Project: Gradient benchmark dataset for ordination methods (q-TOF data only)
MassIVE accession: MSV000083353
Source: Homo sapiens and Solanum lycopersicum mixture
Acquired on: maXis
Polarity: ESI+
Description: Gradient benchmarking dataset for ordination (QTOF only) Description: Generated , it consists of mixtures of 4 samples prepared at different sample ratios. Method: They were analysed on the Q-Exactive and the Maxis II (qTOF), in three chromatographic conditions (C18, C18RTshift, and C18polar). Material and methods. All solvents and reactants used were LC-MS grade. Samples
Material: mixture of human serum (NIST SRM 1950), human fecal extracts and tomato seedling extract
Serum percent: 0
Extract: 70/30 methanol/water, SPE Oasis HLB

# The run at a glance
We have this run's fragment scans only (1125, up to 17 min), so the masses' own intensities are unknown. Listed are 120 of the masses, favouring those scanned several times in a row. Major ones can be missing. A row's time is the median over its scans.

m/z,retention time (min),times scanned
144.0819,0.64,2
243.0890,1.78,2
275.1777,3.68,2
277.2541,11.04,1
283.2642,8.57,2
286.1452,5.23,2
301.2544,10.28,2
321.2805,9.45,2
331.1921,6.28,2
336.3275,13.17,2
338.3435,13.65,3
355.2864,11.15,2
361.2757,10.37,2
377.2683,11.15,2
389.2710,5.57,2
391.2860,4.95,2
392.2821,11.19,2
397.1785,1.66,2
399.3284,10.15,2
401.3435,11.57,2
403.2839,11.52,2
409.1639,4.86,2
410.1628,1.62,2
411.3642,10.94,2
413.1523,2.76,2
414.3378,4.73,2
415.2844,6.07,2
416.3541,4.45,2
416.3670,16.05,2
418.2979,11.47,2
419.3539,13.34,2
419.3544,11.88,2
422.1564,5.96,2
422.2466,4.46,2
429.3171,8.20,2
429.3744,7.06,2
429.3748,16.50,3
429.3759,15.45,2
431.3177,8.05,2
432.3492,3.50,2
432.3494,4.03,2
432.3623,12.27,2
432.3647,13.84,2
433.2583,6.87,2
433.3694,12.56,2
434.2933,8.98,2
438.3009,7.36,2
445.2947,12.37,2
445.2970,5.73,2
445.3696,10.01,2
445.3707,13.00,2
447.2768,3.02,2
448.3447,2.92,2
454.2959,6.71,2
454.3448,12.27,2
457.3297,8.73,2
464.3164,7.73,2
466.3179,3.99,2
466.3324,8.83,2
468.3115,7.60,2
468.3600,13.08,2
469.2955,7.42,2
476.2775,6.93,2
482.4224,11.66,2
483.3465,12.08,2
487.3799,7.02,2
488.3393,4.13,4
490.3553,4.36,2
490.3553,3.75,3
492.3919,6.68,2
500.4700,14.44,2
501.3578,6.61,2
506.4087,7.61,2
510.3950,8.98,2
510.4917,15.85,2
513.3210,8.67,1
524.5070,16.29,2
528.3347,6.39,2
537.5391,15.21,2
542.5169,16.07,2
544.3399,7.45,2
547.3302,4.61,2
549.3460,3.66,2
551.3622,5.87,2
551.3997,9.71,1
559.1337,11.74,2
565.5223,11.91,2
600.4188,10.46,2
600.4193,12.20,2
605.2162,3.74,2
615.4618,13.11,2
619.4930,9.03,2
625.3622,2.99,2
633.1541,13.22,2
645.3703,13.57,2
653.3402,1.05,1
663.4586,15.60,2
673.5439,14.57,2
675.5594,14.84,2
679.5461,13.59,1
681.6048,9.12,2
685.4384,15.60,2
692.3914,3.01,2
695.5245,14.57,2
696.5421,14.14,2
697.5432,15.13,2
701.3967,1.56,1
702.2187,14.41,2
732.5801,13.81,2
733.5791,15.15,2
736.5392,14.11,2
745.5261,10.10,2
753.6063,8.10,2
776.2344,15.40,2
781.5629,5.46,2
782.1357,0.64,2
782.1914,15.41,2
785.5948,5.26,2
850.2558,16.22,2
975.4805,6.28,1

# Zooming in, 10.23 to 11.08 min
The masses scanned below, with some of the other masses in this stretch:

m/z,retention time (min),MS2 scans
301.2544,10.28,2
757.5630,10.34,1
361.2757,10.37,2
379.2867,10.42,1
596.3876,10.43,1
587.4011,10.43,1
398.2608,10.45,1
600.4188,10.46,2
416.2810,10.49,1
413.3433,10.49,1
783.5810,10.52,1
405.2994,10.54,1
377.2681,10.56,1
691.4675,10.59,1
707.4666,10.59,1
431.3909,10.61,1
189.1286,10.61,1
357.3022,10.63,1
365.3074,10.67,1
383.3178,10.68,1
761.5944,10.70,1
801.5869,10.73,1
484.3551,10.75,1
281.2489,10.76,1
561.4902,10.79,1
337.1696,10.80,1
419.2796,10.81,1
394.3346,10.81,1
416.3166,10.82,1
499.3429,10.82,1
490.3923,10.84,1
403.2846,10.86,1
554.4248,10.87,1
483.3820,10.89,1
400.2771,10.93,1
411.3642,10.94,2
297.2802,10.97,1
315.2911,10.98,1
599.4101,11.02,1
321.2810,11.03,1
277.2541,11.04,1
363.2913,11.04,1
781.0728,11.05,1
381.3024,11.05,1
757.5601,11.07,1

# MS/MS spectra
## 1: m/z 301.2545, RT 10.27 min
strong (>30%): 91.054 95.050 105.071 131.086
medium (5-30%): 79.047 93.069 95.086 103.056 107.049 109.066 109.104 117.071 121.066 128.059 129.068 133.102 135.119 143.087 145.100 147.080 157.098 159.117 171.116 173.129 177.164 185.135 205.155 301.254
Ion formula C21H33O+; adduct and structure open. Confidence 0.99.
Fragment ions: 91.054 C7H7+; 95.050 C6H7O+; 95.086 C7H11+; 107.049 C7H7O+; 121.066 C8H9O+; 131.086 C10H11+; 133.102 C10H13+; 147.080 C10H11O+; 159.117 C12H15+; 177.164 C13H21+; 301.254 precursor
Ranked candidates for C21H32O [M+H]+: 0.10 2-[(1E,8Z,11Z)-heptadeca-1,8,11-trienyl]furan, CCCCCC=CCC=CCCCCCC=Cc1ccco1; 0.90 none of these

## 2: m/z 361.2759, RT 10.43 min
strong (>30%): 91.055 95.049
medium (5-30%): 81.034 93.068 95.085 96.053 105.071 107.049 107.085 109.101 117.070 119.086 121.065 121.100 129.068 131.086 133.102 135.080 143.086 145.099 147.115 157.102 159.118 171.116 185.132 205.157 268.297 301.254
Ion formula C23H37O3+; adduct and structure open. Confidence 0.99.
Fragment ions: 81.034 C5H5O+; 91.055 C7H7+; 95.049 C6H7O+; 95.085 C7H11+; 107.049 C7H7O+; 107.085 C8H11+; 109.101 C8H13+; 117.070 C9H9+; 119.086 C9H11+; 121.065 C8H9O+; 131.086 C10H11+; 133.102 C10H13+; 135.080 C9H11O+; 143.086 C11H11+; 157.102 C12H13+; 171.116 C13H15+; 185.132 C14H17+; 301.254 C21H33O+ loss of C2H4O2

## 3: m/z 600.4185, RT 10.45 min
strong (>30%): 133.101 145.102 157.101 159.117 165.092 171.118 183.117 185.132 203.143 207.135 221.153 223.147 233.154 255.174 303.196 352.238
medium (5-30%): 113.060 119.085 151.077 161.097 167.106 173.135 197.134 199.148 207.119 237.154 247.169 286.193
By mass alone: 171.118 C13H15+, 159.117 C12H15+, 157.101 C12H13+, 145.102 C11H13+, 133.101 C10H13+, 119.085 C9H11+, 113.060 C6H9O2+.

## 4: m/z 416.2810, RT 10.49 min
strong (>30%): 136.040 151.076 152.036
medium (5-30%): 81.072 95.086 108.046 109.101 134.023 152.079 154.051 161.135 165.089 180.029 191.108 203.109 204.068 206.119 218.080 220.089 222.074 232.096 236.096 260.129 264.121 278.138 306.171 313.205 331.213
Likely formula C25H37NO4 ([M+H]+, ion C25H38NO4+). Confidence 0.92.
Fragment ions: 95.086 C7H11+; 109.101 C8H13+; 134.023 C7H4NO2+; 136.040 C7H6NO2+; 151.076 C9H11O2+; 180.029 C8H6NO4+; 191.108 C12H15O2+; 218.080 C12H12NO3+; 232.096 C13H14NO3+; 260.129 C15H18NO3+; 278.138 C15H20NO4+; 306.171 C17H24NO4+; 331.213 C20H29NO3+•

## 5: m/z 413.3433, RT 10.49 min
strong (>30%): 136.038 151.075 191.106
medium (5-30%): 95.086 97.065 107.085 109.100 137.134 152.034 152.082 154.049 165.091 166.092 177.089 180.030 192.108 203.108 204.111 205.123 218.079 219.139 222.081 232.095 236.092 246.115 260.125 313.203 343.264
Best ion formula, uncertain: C28H45O2+. Confidence 0.51.
Fragment ions: 95.086 C7H11+; 97.065 C6H9O+; 107.085 C8H11+; 137.134 C10H17+; 151.075 C9H11O2+; 165.091 C10H13O2+; 191.106 C12H15O2+; 203.108 C13H15O2+; 205.123 C13H17O2+; 219.139 C14H19O2+; 343.264 C23H35O2+ loss of C5H10
Ranked candidates for C28H44O2 [M+H]+: 0.36 CC(C)=CCCC(C)CCCC(C)=CCCC1(C)CCc2cc(O)c(C)c(C)c2O1; 0.09 CC(=CCCC1(C)CCc2c(C)c(O)cc(C)c2O1)CCC=C(C)CCCC(C)C; 0.55 none of these

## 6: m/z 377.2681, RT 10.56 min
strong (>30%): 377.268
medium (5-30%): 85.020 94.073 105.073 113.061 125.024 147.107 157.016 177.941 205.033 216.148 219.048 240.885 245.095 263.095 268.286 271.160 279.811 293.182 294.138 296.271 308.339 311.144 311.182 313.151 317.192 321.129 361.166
Best ion formula, uncertain: C23H37O4+. This scan alone may not settle the call.

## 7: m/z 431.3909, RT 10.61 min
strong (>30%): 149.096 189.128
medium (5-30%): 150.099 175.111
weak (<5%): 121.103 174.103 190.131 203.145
Tentatively alpha-Tocopherol, Cc1c(C)c2c(c(C)c1O)CCC(C)(CCCC(C)CCCC(C)CCCC(C)C)O2 or a related isomer (C29H50O2, [M+H]+). Confidence 0.59.
Fragment ions: 149.096 C10H13O+; 175.111 C12H15O+; 189.128 C13H17O+
Ranked candidates for C29H50O2 [M+H]+: 0.06 alpha-Tocopherol, Cc1c(C)c2c(c(C)c1O)CCC(C)(CCCC(C)CCCC(C)CCCC(C)C)O2; 0.06 Cc1cc(C)c2c(c1C)OC(C)(CCCC(C)CCCC(C)CCCC(C)C)C(O)C2; 0.06 Cc1cc(C)c2c(c1C)OC(C)(CCCC(C)CCCC(C)CCCC(C)CO)CC2 (in silico); 0.04 Cc1c(C)c2c(c(C)c1O)CC(C)(CCCC(C)CCCC(C)CCCC(C)C)OC2; 0.78 none of these

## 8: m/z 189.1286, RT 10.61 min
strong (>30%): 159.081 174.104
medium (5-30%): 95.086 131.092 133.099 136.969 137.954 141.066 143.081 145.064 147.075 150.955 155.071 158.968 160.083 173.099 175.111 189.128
Ion formula C13H17O+; adduct and structure open. Confidence 0.94.
Fragment ions: 95.086 C7H11+ loss of C6H6O; 159.081 C11H11O+ loss of C2H6; 174.104 C12H14O+•; 189.128 precursor

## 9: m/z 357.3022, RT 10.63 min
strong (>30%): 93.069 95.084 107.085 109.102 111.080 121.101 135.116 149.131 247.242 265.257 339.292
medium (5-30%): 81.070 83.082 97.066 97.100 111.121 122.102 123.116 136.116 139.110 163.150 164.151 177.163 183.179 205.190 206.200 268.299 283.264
Likely formula C21H40O4 ([M+H]+, ion C21H41O4+). This scan alone may not settle the call. Confidence 0.81.
Fragment ions: 81.070 C6H9+; 93.069 C7H9+; 97.100 C7H13+; 109.102 C8H13+; 111.080 C7H11O+; 121.101 C9H13+; 135.116 C10H15+; 177.163 C13H21+; 247.242 C18H31+; 283.264 C18H35O2+ loss of C3H6O2

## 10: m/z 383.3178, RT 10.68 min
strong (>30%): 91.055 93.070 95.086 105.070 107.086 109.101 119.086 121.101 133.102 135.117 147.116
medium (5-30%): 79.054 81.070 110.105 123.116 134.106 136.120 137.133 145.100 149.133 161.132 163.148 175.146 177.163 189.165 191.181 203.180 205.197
Likely formula C23H42O4 ([M+H]+, ion C23H43O4+). Confidence 0.96.
Fragment ions: 79.054 C6H7+; 81.070 C6H9+; 93.070 C7H9+; 95.086 C7H11+; 105.070 C8H9+; 107.086 C8H11+; 109.101 C8H13+; 119.086 C9H11+; 121.101 C9H13+; 133.102 C10H13+; 135.117 C10H15+; 137.133 C10H17+; 149.133 C11H17+; 161.132 C12H17+; 163.148 C12H19+; 177.163 C13H21+; 189.165 C14H21+; 203.180 C15H23+

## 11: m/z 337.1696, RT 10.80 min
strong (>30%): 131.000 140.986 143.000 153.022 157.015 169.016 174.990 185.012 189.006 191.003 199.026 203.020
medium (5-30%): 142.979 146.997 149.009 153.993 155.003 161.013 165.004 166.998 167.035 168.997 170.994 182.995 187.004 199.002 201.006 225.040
Likely metal adduct ion. Confidence 0.71.

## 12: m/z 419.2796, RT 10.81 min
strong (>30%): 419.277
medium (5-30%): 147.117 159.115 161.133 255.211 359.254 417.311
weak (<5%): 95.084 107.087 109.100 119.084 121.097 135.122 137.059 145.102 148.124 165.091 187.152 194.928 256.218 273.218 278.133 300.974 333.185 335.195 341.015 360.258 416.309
Mass differences fit C6H10O4 to 273.218. By mass alone: 161.133 C12H17+, 147.117 C11H15+, 145.102 C11H13+.

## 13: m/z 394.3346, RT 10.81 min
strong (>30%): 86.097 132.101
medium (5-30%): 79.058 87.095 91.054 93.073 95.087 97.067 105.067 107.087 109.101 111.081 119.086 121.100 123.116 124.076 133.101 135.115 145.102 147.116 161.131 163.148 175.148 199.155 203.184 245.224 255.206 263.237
C24H43NO3, [M+H]+: FA 18:2 amide of leucine or an isomer (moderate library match).
Fragment ions: 86.097 C5H12N+; 91.054 C7H7+; 109.101 C8H13+; 111.081 C7H11O+; 119.086 C9H11+; 121.100 C9H13+; 132.101 C6H14NO2+; 133.101 C10H13+; 163.148 C12H19+; 175.148 C13H19+; 263.237 C18H31O+

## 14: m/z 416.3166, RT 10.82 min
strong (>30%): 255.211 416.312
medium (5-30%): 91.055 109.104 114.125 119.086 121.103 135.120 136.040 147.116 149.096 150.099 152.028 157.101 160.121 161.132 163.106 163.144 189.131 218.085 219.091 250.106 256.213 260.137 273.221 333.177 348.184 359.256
Appears at about the same time as scan 13, and the two masses fit one molecule, C24H43NO3, as [M+H]+ there and [M+Na]+ here. The ion is then C24H43NNaO3+.

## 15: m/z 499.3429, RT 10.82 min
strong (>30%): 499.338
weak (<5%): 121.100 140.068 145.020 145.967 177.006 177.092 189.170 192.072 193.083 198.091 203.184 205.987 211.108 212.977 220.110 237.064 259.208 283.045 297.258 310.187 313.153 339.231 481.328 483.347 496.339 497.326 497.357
Best ion formula, uncertain: C29H48NaO5+. This scan alone may not settle the call.

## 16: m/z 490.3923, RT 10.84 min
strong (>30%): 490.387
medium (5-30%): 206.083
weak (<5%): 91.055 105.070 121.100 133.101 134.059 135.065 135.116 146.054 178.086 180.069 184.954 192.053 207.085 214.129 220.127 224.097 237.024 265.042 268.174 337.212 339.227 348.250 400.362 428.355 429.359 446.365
Best ion formula, uncertain: C30H52NO4+.

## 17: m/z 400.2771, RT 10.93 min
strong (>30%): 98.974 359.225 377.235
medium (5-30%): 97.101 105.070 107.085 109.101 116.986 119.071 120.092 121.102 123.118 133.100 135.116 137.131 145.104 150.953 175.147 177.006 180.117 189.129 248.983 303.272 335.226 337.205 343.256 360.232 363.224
By mass alone: 133.100 C10H13+, 121.102 C9H13+, 119.071 C5H11O3+, 109.101 C8H13+, 105.070 C8H9+, 97.101 C7H13+.

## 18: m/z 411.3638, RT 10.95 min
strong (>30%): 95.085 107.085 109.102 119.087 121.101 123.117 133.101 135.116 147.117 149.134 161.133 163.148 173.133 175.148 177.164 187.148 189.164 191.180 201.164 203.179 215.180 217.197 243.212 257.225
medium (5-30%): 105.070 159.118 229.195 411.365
Likely formula C29H46O ([M+H]+, ion C29H47O+). Confidence 0.83. Class: Prenol lipids.
Fragment ions: 95.085 C7H11+; 105.070 C8H9+; 107.085 C8H11+; 119.087 C9H11+; 121.101 C9H13+; 123.117 C9H15+; 133.101 C10H13+; 135.116 C10H15+; 147.117 C11H15+; 149.134 C11H17+; 159.118 C12H15+; 161.133 C12H17+; 163.148 C12H19+; 173.133 C13H17+; 175.148 C13H19+; 177.164 C13H21+; 187.148 C14H19+; 189.164 C14H21+; 191.180 C14H23+; 201.164 C15H21+; 203.179 C15H23+; 215.180 C16H23+; 229.195 C17H25+; 243.212 C18H27+; 257.225 C19H29+; 411.365 precursor
Ranked candidates for C29H46O [M+H]+: 0.26 CC1(C)CCC2CCC3(C)C(=CCC4C5(C)CCC(=O)C(C)(C)C5CCC43C)C2C1; 0.03 CC1CCC2(C)CCC3(C)C(=CCC4C5(C)CCC(=O)C(C)C5CCC43C)C2C1C; 0.71 none of these

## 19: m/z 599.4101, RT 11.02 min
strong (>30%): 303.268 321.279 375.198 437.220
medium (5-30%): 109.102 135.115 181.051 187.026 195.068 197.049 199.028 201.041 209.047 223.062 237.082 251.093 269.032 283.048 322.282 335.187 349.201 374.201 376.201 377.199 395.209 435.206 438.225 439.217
By mass alone: 109.102 C8H13+.

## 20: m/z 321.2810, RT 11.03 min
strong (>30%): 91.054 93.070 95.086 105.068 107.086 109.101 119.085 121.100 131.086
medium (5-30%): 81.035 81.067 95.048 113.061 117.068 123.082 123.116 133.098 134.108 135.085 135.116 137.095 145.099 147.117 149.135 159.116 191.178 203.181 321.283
Likely formula C21H36O2 ([M+H]+, ion C21H37O2+). Confidence 0.88.
Fragment ions: 91.054 C7H7+; 93.070 C7H9+; 95.086 C7H11+; 107.086 C8H11+; 109.101 C8H13+; 119.085 C9H11+; 123.116 C9H15+; 131.086 C10H11+; 147.117 C11H15+; 159.116 C12H15+; 203.181 C15H23+
Ranked candidates for C21H36O2 [M+H]+: 0.10 pregnanediol, CC(O)C1CCC2C3CCC4CC(O)CCC4(C)C3CCC12C; 0.06 bolasterone m, CC1CC2CC(O)CCC2(C)C2CCC3(C)C(CCC3(C)O)C12; 0.04 CC12CCCC(CO)C1CCC1C2CCC2(C)C1CCC2(C)O; 0.80 none of these

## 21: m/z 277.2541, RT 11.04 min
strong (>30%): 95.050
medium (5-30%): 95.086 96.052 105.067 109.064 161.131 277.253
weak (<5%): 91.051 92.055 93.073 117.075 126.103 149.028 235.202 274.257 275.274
Ion formula C19H33O+; adduct and structure open. This scan alone may not settle the call.

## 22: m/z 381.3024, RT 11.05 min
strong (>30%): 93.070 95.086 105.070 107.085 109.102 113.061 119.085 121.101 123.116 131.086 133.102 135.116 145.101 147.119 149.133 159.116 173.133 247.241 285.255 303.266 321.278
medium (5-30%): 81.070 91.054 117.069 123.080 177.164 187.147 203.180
Likely formula C23H40O4 ([M+H]+, ion C23H41O4+). Confidence 0.70.
Fragment ions: 81.070 C6H9+; 91.054 C7H7+; 93.070 C7H9+; 95.086 C7H11+; 105.070 C8H9+; 107.085 C8H11+; 109.102 C8H13+; 119.085 C9H11+; 121.101 C9H13+; 123.080 C8H11O+; 123.116 C9H15+; 131.086 C10H11+; 133.102 C10H13+; 135.116 C10H15+; 145.101 C11H13+; 149.133 C11H17+; 173.133 C13H17+; 177.164 C13H21+; 203.180 C15H23+; 321.278 C21H37O2+ loss of C2H4O2

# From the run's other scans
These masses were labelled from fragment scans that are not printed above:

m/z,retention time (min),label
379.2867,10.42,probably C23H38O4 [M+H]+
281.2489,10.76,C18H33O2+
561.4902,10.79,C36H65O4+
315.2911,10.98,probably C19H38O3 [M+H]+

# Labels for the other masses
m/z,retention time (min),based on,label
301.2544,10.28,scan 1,C21H33O+
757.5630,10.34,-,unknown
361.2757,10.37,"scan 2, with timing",probably [M+H-H2O]+ of the molecule that gives 379.2867 (C23H38O4)
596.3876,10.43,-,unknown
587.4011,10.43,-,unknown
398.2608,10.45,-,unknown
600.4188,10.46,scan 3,unknown
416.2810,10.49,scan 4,probably C25H37NO4 [M+H]+
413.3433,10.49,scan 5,tentatively C28H45O2+
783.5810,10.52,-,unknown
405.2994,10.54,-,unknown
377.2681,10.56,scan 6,tentatively C23H37O4+
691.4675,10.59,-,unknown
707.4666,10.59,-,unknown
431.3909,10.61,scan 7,"tentatively alpha-Tocopherol or an isomer, C29H50O2 [M+H]+"
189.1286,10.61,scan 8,C13H17O+
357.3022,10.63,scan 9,probably C21H40O4 [M+H]+
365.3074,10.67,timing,probably [M+H-H2O]+ of the molecule that gives 383.3178 (C23H42O4)
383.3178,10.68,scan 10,probably C23H42O4 [M+H]+
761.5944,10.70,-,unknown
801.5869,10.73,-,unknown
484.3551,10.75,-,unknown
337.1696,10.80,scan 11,probably a metal adduct ion
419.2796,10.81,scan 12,unknown
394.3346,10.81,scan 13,"tentatively FA 18:2 amide of leucine or an isomer, C24H43NO3 [M+H]+"
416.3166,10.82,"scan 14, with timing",probably [M+Na]+ of the molecule that gives 394.3346 (tentatively FA 18:2 amide of leucine or an isomer)
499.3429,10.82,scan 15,tentatively C29H48NaO5+
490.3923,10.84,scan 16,tentatively C30H52NO4+
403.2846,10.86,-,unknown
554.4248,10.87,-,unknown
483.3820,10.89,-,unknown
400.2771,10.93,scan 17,unknown
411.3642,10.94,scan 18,probably C29H46O [M+H]+
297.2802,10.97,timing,probably [M+H-H2O]+ of the molecule that gives 315.2911 (C19H38O3)
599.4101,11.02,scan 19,unknown
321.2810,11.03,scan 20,probably C21H36O2 [M+H]+
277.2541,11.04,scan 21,probably C19H33O+
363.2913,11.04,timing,probably [M+H-H2O]+ of the molecule that gives 381.3024 (C23H40O4)
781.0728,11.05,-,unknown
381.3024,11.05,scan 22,probably C23H40O4 [M+H]+
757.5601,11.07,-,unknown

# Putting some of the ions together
- At 10.42 min, 2 masses probably come from one molecule, C23H38O4: 379.2867 [M+H]+ and 361.2757 [M+H-H2O]+.
- At 10.68 min, 2 masses probably come from one molecule, C23H42O4: 383.3178 [M+H]+ and 365.3074 [M+H-H2O]+.
- At 10.81 min, 2 masses probably come from one molecule, tentatively FA 18:2 amide of leucine or an isomer (C24H43NO3): 394.3346 [M+H]+ and 416.3166 [M+Na]+.
- At 10.98 min, 2 masses probably come from one molecule, C19H38O3: 315.2911 [M+H]+ and 297.2802 [M+H-H2O]+.
- At 11.05 min, 2 masses probably come from one molecule, C23H40O4: 381.3024 [M+H]+ and 363.2913 [M+H-H2O]+.